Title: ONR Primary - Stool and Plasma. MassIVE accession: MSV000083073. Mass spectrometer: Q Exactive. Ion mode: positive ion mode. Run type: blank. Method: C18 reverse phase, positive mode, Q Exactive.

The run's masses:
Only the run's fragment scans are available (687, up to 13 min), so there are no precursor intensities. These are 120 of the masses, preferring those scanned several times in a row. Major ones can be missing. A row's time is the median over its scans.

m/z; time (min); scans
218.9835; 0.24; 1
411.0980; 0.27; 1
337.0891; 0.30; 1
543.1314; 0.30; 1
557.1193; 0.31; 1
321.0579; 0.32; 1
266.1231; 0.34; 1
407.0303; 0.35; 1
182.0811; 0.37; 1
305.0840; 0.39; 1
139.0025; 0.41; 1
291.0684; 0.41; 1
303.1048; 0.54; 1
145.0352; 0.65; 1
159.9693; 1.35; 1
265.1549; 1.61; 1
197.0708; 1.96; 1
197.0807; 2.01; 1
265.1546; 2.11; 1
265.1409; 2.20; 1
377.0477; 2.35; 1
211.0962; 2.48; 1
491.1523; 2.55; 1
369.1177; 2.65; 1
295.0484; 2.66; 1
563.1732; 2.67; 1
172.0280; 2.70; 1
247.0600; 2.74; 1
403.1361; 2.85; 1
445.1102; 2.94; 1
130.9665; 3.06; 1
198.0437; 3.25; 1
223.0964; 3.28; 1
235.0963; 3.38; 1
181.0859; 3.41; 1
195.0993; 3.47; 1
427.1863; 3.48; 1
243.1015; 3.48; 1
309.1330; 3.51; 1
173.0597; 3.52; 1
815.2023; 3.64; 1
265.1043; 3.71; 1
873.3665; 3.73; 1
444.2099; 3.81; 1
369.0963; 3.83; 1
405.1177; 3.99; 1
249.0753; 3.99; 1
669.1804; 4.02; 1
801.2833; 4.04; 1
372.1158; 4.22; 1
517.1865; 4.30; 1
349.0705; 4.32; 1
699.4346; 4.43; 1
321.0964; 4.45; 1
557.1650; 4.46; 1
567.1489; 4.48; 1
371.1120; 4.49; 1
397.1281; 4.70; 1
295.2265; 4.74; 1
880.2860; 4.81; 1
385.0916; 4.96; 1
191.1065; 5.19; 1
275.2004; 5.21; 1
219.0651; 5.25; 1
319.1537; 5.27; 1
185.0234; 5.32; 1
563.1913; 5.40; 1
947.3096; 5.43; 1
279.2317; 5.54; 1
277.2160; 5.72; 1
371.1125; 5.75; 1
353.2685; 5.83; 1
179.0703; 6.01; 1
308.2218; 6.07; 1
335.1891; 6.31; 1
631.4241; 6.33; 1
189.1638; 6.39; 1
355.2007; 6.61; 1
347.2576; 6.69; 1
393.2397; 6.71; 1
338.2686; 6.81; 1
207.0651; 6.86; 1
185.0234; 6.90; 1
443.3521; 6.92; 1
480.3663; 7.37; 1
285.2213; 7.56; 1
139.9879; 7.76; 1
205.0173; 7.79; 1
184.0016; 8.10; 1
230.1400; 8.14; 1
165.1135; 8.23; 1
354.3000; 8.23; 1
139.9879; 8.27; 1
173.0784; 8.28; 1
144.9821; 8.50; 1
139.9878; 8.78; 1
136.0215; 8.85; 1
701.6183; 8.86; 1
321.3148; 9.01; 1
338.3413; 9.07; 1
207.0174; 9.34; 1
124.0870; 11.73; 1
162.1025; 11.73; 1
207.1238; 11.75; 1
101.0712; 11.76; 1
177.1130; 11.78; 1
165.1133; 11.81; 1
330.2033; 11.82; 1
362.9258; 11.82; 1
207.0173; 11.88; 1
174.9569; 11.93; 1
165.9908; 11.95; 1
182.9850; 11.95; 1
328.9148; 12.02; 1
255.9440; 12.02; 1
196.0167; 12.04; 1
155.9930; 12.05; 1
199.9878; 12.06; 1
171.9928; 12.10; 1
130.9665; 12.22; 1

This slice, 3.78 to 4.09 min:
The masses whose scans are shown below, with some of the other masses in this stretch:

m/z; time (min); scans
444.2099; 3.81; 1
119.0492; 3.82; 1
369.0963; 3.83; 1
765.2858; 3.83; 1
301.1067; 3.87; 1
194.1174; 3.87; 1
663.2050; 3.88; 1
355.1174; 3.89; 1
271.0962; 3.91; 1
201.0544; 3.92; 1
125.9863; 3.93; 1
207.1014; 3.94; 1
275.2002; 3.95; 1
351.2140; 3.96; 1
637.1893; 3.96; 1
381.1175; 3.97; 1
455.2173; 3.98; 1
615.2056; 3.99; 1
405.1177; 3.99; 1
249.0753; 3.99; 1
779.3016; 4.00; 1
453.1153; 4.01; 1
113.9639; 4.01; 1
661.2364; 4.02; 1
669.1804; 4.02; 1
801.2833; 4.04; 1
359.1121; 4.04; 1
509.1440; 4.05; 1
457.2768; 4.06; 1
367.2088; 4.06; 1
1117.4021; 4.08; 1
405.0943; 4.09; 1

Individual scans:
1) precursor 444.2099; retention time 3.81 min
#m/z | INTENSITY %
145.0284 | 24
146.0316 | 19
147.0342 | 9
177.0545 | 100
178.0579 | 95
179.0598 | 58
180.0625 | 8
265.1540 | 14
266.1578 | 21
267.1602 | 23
C21H31N3NaO6+; most likely C21H31N3O6 as [M+Na]+. No structure assigned. This ion alone may not settle the call. (p = 0.77).
Assigned peaks: 267.1602 C15H23O4+ loss of C6H8N3NaO2 | 265.1540 C14H21N2O3+ loss of C7H10NNaO3 | 179.0598 C12H7N2+ | 178.0579 C6H9N3NaO2+ | 177.0545 C10H9O3+ | 145.0284 C9H5O2+

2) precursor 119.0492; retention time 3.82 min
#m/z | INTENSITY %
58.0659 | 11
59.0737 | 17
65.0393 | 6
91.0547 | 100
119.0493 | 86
The ion is C8H7O+. (p = 1.00).
Possible structures (probability): Phenylacetic acid, O=C(O)Cc1ccccc1 as [M+H-H2O]+, p=0.18 | Benzofuran, c1ccc2occc2c1 as [M+H]+, p=0.07 | 2-[(E)-but-1-en-3-ynyl]furan, C#CC=Cc1ccco1 as [M+H]+, p=0.04 | other, p=0.71
Assigned peaks: 119.0493 C8H7O+ (precursor) | 91.0547 C7H7+ loss of CO | 65.0393 C5H5+ loss of C3H2O

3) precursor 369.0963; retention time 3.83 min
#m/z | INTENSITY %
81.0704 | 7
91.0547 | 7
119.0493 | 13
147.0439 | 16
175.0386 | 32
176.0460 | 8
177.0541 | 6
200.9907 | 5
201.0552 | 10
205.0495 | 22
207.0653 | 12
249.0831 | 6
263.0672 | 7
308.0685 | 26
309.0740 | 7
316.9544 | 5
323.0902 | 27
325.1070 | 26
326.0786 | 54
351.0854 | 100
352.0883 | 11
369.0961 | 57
The ion is C20H17O7+. (p = 1.00).
Assigned peaks: 369.0961 C20H17O7+ (precursor) | 326.0786 C18H14O6+• | 325.1070 C19H17O5+ loss of CO2 | 308.0685 C18H12O5+• | 207.0653 C11H11O4+ loss of C9H6O3 | 205.0495 C11H9O4+ loss of C9H8O3 | 201.0552 C12H9O3+ loss of C8H8O4 | 177.0541 C10H9O3+ loss of C10H8O4 | 175.0386 C10H7O3+ loss of C10H10O4 | 147.0439 C9H7O2+ | 119.0493 C8H7O+ | 91.0547 C7H7+ | 81.0704 C6H9+

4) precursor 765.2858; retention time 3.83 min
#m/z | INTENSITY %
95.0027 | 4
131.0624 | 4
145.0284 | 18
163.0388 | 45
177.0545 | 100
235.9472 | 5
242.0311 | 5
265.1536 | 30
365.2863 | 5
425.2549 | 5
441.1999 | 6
C39H45N2O14+; most likely C39H44N2O14 as [M+H]+. No structure assigned. (p = 0.81).
Assigned peaks: 425.2549 C23H37O7+ | 177.0545 C10H9O3+ | 163.0388 C9H7O3+ | 145.0284 C9H5O2+

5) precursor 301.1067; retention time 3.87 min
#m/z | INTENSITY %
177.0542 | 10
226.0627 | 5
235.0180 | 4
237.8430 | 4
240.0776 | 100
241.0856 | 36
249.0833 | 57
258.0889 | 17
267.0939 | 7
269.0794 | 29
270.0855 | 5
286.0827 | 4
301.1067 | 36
The ion is C17H17O5+. This scan alone may not settle the call. (p = 0.91).
Assigned peaks: 301.1067 C17H17O5+ (precursor) | 258.0889 C15H14O4+• | 241.0856 C15H13O3+ loss of C2H4O2 | 240.0776 C15H12O3+• | 177.0542 C10H9O3+ loss of C7H8O2

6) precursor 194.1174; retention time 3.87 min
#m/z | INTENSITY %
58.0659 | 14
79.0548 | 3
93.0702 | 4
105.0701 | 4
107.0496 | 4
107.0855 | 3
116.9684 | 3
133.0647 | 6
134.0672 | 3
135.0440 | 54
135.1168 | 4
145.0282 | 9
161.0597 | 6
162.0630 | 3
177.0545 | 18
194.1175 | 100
Tentative composition C11H16NO2+. (p = 0.79).
Possible structures for C11H16NO2 [M]+ (probability): (4-carboxyphenyl)methyl-trimethylazanium, C[N+](C)(C)Cc1ccc(C(=O)O)cc1, p=0.16 | other, p=0.84
Assigned peaks: 194.1175 C11H16NO2+ (precursor) | 135.1168 C10H15+ loss of CHNO2 | 135.0440 C8H7O2+ loss of C3H9N | 133.0647 C9H9O+ loss of C2H7NO | 107.0855 C8H11+ loss of C3H5NO2 | 107.0496 C7H7O+ loss of C4H9NO | 105.0701 C8H9+ loss of C3H7NO2 | 93.0702 C7H9+ loss of C4H7NO2 | 79.0548 C6H7+ loss of C5H9NO2 | 58.0659 C3H8N+ loss of C8H8O2

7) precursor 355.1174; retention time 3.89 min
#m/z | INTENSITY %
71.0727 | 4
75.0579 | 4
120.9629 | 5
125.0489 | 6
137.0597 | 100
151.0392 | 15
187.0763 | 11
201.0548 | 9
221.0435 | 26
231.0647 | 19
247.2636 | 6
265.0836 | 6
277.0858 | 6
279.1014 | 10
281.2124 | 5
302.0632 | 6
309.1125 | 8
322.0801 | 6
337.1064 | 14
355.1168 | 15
The ion is C20H19O6+. (p = 0.99).
Assigned peaks: 355.1168 C20H19O6+ (precursor) | 337.1064 C20H17O5+ loss of H2O | 309.1125 C19H17O4+ loss of CH2O2 | 279.1014 C18H15O3+ loss of C2H4O3 | 277.0858 C18H13O3+ loss of C2H6O3 | 231.0647 C13H11O4+ loss of C7H8O2 | 201.0548 C12H9O3+ loss of C8H10O3 | 187.0763 C12H11O2+ loss of C8H8O4 | 151.0392 C8H7O3+ | 137.0597 C8H9O2+

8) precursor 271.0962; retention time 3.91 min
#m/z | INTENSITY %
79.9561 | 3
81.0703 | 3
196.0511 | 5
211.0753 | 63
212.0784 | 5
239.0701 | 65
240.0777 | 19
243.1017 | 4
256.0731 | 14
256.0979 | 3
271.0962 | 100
C16H15O4+; most likely C16H14O4 as [M+H]+. No structure assigned. (p = 0.92).
Possible structures for C16H14O4 [M+H]+ (probability): COc1cc(O)c2c(ccc3cc(OC)c(O)cc32)c1 (in silico), p=0.07 | 3,5-dimethoxy-2,7-phenanthrenediol, COc1cc2c(ccc3cc(O)cc(OC)c32)cc1O, p=0.06 | COc1cc(O)c2c(ccc3cc(O)c(OC)cc32)c1 (in silico), p=0.03 | other, p=0.84
Assigned peaks: 271.0962 C16H15O4+ (precursor) | 256.0731 C15H12O4+• | 243.1017 C15H15O3+ loss of CO | 240.0777 C15H12O3+• | 239.0701 C15H11O3+ loss of CH4O | 211.0753 C14H11O2+ loss of C2H4O2 | 81.0703 C6H9+ loss of C10H6O4

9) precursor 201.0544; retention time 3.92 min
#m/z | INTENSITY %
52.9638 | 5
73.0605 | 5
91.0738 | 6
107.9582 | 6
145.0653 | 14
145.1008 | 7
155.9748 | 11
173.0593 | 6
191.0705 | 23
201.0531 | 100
Precursor loses CO to 173.0593.

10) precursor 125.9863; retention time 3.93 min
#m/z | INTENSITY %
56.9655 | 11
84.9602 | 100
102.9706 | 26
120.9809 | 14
Likely calcium adduct ion: CaC3H4NO2+. (p = 0.65)

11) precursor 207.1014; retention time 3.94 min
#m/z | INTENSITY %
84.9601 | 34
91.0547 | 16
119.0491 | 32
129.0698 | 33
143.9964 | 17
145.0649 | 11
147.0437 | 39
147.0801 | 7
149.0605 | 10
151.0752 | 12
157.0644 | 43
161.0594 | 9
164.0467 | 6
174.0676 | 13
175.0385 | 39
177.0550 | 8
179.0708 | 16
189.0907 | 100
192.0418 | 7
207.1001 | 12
The ion is C12H15O3+. (p = 1.00).
Assigned peaks: 207.1001 C12H15O3+ (precursor) | 189.0907 C12H13O2+ loss of H2O | 179.0708 C10H11O3+ loss of C2H4 | 177.0550 C10H9O3+ loss of C2H6 | 174.0676 C11H10O2+• | 161.0594 C10H9O2+ loss of C2H6O | 157.0644 C11H9O+ | 151.0752 C9H11O2+ loss of C3H4O | 149.0605 C9H9O2+ loss of C3H6O | 147.0801 C10H11O+ loss of C2H4O2 | 147.0437 C9H7O2+ loss of C3H8O | 145.0649 C10H9O+ loss of C2H6O2 | 129.0698 C10H9+ loss of C2H6O3 | 119.0491 C8H7O+ loss of C4H8O2 | 91.0547 C7H7+ loss of C5H8O3

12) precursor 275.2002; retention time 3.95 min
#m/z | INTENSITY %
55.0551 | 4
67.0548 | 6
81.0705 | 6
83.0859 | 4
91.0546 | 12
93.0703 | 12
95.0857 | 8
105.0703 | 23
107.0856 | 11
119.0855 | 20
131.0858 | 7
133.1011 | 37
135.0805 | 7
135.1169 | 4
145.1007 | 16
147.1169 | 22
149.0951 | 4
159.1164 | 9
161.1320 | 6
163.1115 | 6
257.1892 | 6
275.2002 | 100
The ion is C18H27O2+. (p = 1.00). Likely class: Fatty Acyls.
Assigned peaks: 275.2002 C18H27O2+ (precursor) | 163.1115 C11H15O+ loss of C7H12O | 161.1320 C12H17+ loss of C6H10O2 | 159.1164 C12H15+ loss of C6H12O2 | 147.1169 C11H15+ loss of C7H12O2 | 145.1007 C11H13+ loss of C7H14O2 | 135.1169 C10H15+ loss of C8H12O2 | 135.0805 C9H11O+ loss of C9H16O | 133.1011 C10H13+ loss of C8H14O2 | 131.0858 C10H11+ loss of C8H16O2 | 119.0855 C9H11+ loss of C9H16O2 | 107.0856 C8H11+ loss of C10H16O2 | 105.0703 C8H9+ loss of C10H18O2 | 95.0857 C7H11+ loss of C11H16O2 | 93.0703 C7H9+ loss of C11H18O2 | 91.0546 C7H7+ loss of C11H20O2 | 83.0859 C6H11+ loss of C12H16O2 | 81.0705 C6H9+ loss of C12H18O2 | 67.0548 C5H7+ | 55.0551 C4H7+

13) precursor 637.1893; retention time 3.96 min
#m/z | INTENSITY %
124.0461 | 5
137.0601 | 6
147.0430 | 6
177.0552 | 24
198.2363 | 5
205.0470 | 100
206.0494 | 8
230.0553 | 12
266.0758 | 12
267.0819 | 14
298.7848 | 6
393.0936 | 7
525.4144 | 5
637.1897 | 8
C31H34NaO13+; most likely C31H34O13 as [M+Na]+. No structure assigned. (p = 0.97).
Assigned peaks: 637.1897 C31H34NaO13+ (precursor) | 266.0758 C11H15NaO6+• | 230.0553 C11H11NaO4+• | 205.0470 C9H10NaO4+ | 177.0552 C10H9O3+ | 137.0601 C8H9O2+

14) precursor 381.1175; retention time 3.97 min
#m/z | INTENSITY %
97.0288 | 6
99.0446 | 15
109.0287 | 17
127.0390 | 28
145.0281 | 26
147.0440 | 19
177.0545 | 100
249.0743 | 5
The ion is C18H21O9+. (p = 0.99). Likely class: Cinnamic acids and derivatives.
Assigned peaks: 177.0545 C10H9O3+ | 147.0440 C9H7O2+ | 145.0281 C9H5O2+ | 127.0390 C6H7O3+ | 109.0287 C6H5O2+ | 99.0446 C5H7O2+ | 97.0288 C5H5O2+

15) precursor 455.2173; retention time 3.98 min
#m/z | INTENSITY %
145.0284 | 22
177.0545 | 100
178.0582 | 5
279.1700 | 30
C25H31N2O6+; most likely C25H30N2O6 as [M+H]+. No structure assigned. (p = 1.00).
Possible structures for C25H30N2O6 [M+H]+ (probability): COc1cc(C=CC(=O)NCCCCCNC(=O)C=Cc2ccc(O)c(OC)c2)ccc1O (in silico), p=0.21 | other, p=0.79
Assigned peaks: 279.1700 C15H23N2O3+ loss of C10H8O3 | 177.0545 C10H9O3+ | 145.0284 C9H5O2+

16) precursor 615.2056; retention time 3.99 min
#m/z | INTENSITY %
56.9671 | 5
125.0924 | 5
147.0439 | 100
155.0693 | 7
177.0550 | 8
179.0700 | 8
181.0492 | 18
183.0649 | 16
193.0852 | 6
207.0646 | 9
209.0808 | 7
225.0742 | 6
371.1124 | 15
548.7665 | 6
Comes out with scan 13, and together they fit one molecule, C31H34O13, as [M+Na]+ there and [M+H]+ here. That would make the ion C31H35O13+.
Assigned peaks: 371.1124 C20H19O7+ | 209.0808 C11H13O4+ | 207.0646 C11H11O4+ | 193.0852 C11H13O3+ | 183.0649 C9H11O4+ | 181.0492 C9H9O4+ | 179.0700 C10H11O3+ | 177.0550 C10H9O3+ | 147.0439 C9H7O2+

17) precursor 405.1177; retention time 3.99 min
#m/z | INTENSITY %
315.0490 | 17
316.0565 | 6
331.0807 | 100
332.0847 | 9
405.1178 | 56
C20H21O9+; most likely C20H20O9 as [M+H]+. No structure assigned. (p = 0.91). Likely class: Flavonoids.
Assigned peaks: 405.1178 C20H21O9+ (precursor) | 331.0807 C17H15O7+ loss of C3H6O2

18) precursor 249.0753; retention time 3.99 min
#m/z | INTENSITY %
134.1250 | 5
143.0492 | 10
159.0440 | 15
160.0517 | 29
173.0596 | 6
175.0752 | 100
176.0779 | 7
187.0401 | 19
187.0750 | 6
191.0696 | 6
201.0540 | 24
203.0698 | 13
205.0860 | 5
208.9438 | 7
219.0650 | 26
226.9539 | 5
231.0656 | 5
The ion is C13H13O5+. (p = 0.99).
Assigned peaks: 231.0656 C13H11O4+ loss of H2O | 219.0650 C12H11O4+ loss of CH2O | 205.0860 C12H13O3+ loss of CO2 | 203.0698 C12H11O3+ loss of CH2O2 | 201.0540 C12H9O3+ loss of CH4O2 | 191.0696 C11H11O3+ loss of C2H2O2 | 187.0750 C12H11O2+ loss of CH2O3 | 187.0401 C11H7O3+ loss of C2H6O2 | 175.0752 C11H11O2+ loss of C2H2O3 | 173.0596 C11H9O2+ loss of C2H4O3 | 160.0517 C10H8O2+• | 159.0440 C10H7O2+ loss of C3H6O3 | 143.0492 C10H7O+ loss of C3H6O4

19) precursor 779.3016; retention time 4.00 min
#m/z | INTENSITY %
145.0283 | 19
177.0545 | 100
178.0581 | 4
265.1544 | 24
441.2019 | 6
C40H47N2O14+; most likely C40H46N2O14 as [M+H]+. No structure assigned. (p = 0.89). Likely class: Cinnamic acids and derivatives.
Assigned peaks: 441.2019 C24H29N2O6+ | 265.1544 C14H21N2O3+ | 177.0545 C10H9O3+ | 145.0283 C9H5O2+

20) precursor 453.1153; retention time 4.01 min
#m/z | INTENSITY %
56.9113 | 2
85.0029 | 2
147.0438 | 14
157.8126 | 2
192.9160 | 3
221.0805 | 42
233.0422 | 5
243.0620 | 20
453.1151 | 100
C22H22NaO9+; most likely C22H22O9 as [M+Na]+. No structure assigned. (p = 0.97).
Assigned peaks: 453.1151 C22H22NaO9+ (precursor) | 233.0422 C10H10NaO5+ | 221.0805 C12H13O4+ | 147.0438 C9H7O2+

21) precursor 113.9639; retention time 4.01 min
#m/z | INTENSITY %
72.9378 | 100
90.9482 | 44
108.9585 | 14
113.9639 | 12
Likely iron adduct ion: FeC2H4NO+. (p = 0.97)

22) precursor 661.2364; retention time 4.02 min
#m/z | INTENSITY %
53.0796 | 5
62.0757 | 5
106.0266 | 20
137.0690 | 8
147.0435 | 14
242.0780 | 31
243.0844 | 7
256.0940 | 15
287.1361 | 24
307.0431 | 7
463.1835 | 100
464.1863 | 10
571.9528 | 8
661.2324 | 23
Formula candidates: C33H38N2NaO11+ 0.36.

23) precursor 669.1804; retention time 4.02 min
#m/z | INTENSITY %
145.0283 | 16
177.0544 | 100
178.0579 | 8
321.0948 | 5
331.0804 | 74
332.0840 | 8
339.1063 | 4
C33H33O15+; most likely C33H32O15 as [M+H]+. No structure assigned. (p = 0.99). Likely class: Flavonoids.
Possible structures for C33H32O15 [M+H]+ (probability): COc1cc(C=CC(=O)OCC2OC(Oc3cc(O)c4c(=O)cc(-c5cc(OC)c(O)c(OC)c5)oc4c3)C(O)C(O)C2O)ccc1O (in silico), p=0.16 | COc1cc(C=CC(=O)OCC2OC(Oc3cc4c(=O)cc(O)cc-4oc3-c3cc(OC)c(O)c(OC)c3)C(O)C(O)C2O)ccc1O (in silico), p=0.05 | other, p=0.79
Assigned peaks: 177.0544 C10H9O3+ | 145.0283 C9H5O2+

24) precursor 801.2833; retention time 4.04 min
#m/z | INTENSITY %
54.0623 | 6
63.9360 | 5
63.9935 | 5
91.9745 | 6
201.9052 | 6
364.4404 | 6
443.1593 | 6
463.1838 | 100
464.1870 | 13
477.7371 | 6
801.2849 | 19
Appears at about the same time as scan 19, and together they fit one molecule, C40H46N2O14, as [M+H]+ there and [M+Na]+ here. The ion is then C40H46N2NaO14+.
Assigned peaks: 801.2849 C40H46N2NaO14+ (precursor) | 463.1838 C24H28N2NaO6+

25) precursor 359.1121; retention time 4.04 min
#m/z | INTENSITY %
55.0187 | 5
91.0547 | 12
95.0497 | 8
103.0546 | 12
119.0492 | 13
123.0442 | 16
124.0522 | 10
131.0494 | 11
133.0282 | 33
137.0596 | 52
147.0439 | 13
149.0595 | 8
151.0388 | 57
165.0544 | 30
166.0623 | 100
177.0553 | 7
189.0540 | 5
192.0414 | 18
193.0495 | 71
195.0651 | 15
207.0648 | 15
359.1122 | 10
The ion is C19H19O7+. (p = 1.00).
Assigned peaks: 359.1122 C19H19O7+ (precursor) | 207.0648 C11H11O4+ loss of C8H8O3 | 195.0651 C10H11O4+ loss of C9H8O3 | 193.0495 C10H9O4+ loss of C9H10O3 | 192.0414 C10H8O4+• | 189.0540 C11H9O3+ loss of C8H10O4 | 177.0553 C10H9O3+ loss of C9H10O4 | 166.0623 C9H10O3+• | 165.0544 C9H9O3+ loss of C10H10O4 | 151.0388 C8H7O3+ | 149.0595 C9H9O2+ | 147.0439 C9H7O2+ | 137.0596 C8H9O2+ | 133.0282 C8H5O2+ | 131.0494 C9H7O+ | 123.0442 C7H7O2+ | 119.0492 C8H7O+ | 103.0546 C8H7+ | 95.0497 C6H7O+ | 91.0547 C7H7+ | 55.0187 C3H3O+

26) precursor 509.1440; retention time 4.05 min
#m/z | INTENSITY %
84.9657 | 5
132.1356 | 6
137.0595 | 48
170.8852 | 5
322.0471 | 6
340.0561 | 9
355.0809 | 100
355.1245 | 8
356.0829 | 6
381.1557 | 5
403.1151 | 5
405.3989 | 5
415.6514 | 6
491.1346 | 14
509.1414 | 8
C27H25O10+; most likely C27H24O10 as [M+H]+. No structure assigned. (p = 0.84).
Possible structures for C27H24O10 [M+H]+ (probability): COc1cc(C2c3c(cc(OC)c(O)c3OC)-c3oc4cc(O)cc(O)c4c(=O)c3C2CO)ccc1O, p=0.14 | other, p=0.86
Assigned peaks: 509.1414 C27H25O10+ (precursor) | 491.1346 C27H23O9+ loss of H2O | 355.0809 C19H15O7+ loss of C8H10O3 | 137.0595 C8H9O2+

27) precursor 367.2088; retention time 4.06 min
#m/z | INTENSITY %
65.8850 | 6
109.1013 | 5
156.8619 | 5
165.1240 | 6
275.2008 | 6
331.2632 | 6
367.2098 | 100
Tentative composition C18H32NaO6+. This scan alone may not settle the call.

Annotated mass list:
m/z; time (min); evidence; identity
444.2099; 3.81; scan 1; probably C21H31N3O6 [M+Na]+
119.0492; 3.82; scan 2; C8H7O+
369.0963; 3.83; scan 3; C20H17O7+
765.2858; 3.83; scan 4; probably C39H44N2O14 [M+H]+
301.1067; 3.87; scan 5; probably C17H17O5+
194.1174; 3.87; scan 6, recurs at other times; tentatively C11H16NO2+ (perhaps background, or a peak's tail)
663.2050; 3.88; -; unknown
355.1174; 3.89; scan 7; C20H19O6+
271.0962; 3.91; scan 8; probably C16H14O4 [M+H]+
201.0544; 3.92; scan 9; unknown
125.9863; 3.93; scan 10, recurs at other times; probably a calcium adduct ion (perhaps background, or a peak's tail)
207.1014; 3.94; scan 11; C12H15O3+
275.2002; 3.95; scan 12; C18H27O2+
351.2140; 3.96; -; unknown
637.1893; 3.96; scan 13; probably C31H34O13 [M+Na]+
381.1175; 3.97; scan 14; C18H21O9+
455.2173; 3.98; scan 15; probably C25H30N2O6 [M+H]+
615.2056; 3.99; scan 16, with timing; probably [M+H]+ of the molecule that gives 637.1893 (C31H34O13)
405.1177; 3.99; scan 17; probably C20H20O9 [M+H]+
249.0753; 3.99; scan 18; C13H13O5+
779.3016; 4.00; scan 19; probably C40H46N2O14 [M+H]+
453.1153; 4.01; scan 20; probably C22H22O9 [M+Na]+
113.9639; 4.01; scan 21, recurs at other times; probably an iron adduct ion (perhaps background, or a peak's tail)
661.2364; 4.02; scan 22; unknown
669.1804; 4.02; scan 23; probably C33H32O15 [M+H]+
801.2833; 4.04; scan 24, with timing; probably [M+Na]+ of the molecule that gives 779.3016 (C40H46N2O14)
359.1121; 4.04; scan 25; C19H19O7+
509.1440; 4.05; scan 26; probably C27H24O10 [M+H]+
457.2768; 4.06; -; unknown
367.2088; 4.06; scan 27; tentatively C18H32NaO6+
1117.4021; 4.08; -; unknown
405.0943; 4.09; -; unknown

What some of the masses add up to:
- At 3.96 min, 2 masses probably come from one molecule, C31H34O13: 637.1893 [M+Na]+ and 615.2056 [M+H]+.
- At 4.00 min, 2 masses probably come from one molecule, C40H46N2O14: 779.3016 [M+H]+ and 801.2833 [M+Na]+.